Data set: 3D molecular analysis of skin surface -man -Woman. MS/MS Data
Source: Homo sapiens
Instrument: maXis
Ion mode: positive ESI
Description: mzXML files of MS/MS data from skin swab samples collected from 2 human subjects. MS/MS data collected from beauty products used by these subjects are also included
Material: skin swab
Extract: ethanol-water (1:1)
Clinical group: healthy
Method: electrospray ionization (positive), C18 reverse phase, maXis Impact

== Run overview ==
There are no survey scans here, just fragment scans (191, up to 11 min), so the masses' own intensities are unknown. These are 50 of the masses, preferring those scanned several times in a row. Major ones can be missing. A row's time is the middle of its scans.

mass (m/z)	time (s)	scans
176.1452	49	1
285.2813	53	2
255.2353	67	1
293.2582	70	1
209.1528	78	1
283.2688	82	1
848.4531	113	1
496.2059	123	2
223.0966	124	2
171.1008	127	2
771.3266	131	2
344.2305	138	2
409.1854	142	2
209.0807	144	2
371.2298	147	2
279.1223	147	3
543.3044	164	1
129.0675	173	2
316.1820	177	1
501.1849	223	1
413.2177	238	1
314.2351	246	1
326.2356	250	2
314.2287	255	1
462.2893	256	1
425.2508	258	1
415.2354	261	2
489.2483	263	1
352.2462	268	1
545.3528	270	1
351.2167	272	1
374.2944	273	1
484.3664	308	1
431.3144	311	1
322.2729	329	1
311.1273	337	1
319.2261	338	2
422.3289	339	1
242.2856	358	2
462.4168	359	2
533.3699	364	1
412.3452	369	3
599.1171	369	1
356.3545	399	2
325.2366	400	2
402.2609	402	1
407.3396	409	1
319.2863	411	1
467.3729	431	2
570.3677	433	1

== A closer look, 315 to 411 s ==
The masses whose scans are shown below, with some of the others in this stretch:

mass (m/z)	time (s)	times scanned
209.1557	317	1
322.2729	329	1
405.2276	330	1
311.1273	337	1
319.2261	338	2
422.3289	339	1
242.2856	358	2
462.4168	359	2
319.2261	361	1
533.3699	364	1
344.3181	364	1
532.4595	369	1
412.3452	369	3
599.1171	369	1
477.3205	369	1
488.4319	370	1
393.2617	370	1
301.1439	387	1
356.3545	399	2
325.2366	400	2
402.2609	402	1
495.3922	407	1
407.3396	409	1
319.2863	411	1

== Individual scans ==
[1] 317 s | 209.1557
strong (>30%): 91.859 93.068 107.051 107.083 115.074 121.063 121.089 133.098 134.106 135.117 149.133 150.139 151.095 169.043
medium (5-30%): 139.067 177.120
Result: Tentative composition C13H21O2+. Much of the strong signal is not assigned to this ion.

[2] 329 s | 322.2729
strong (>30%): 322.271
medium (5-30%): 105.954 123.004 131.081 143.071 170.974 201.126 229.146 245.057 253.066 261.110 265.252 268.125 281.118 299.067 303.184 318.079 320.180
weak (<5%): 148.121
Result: The ion is C18H37NNaO2+. Another ion of the same compound would help confirm this.

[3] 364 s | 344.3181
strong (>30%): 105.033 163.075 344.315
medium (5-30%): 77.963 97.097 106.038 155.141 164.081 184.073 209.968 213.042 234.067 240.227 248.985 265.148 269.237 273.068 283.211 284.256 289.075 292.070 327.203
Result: Tentative composition C20H42NO3+. This scan alone may not settle the call.

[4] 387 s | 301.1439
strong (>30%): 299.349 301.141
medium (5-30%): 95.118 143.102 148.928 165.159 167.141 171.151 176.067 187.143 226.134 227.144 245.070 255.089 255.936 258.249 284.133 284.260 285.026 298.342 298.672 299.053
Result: Tentative composition C16H22NaO4+. Another ion of the same compound would help confirm this.

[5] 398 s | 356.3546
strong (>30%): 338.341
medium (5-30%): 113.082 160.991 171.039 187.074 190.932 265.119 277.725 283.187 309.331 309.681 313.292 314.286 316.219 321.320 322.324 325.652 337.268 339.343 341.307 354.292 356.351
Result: Tentative composition C22H46NO2+.
Assigned peaks: m/z 356.351 precursor; m/z 338.341 C22H44NO+ loss of H2O

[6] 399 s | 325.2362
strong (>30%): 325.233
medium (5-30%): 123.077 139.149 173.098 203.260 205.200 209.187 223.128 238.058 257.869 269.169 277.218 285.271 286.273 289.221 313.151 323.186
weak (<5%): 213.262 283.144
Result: The ion is C17H34NaO4+. Another ion of the same compound would help confirm this.

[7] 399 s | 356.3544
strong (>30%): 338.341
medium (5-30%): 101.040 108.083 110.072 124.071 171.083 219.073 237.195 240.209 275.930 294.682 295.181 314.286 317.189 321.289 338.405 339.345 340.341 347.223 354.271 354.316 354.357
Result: Tentative composition C22H46NO2+. Much of the strong signal is not assigned to this ion.

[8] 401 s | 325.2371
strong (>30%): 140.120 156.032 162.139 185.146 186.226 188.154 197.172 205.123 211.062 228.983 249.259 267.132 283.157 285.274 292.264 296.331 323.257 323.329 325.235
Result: The ion is C17H34NaO4+. Another ion of the same compound would help confirm this. Much of the strong signal is not assigned to this ion.

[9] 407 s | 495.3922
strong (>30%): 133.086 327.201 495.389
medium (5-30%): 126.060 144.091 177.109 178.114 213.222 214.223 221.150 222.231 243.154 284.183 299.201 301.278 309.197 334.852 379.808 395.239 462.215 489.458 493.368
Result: [M+H]+ of C26H54O8; a weak lead is Dodecylheptaglycol, CCCCCCCCCCCCOCCOCCOCCOCCOCCOCCOCCO or something close to it. Much of the strong signal is not assigned to this ion.

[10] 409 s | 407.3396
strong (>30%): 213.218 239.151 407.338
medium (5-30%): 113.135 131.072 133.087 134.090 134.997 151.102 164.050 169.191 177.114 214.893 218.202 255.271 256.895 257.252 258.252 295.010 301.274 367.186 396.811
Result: [M+H]+ of C22H46O6; probably Laureth-5, CCCCCCCCCCCCOCCOCCOCCOCCOCCO or a near isomer. Much of the strong signal is not assigned to this ion.

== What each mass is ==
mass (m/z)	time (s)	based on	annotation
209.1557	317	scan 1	tentatively C13H21O2+ (the spectrum may be mixed)
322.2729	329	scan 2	probably C18H37NNaO2+
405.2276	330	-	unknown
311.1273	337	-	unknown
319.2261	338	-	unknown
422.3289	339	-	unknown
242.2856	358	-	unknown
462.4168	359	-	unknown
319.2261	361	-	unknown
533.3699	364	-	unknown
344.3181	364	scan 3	tentatively C20H42NO3+
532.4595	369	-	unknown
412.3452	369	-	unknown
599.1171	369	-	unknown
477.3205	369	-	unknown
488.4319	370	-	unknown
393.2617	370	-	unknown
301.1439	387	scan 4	tentatively C16H22NaO4+
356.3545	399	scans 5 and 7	tentatively C22H46NO2+
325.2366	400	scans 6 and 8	probably C17H34NaO4+
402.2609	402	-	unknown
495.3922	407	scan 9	tentatively Dodecylheptaglycol or an isomer, C26H54O8 [M+H]+ (the spectrum may be mixed), usually a lab contaminant
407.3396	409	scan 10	likely Laureth-5 or an isomer, C22H46O6 [M+H]+ (the spectrum may be mixed), usually a lab contaminant
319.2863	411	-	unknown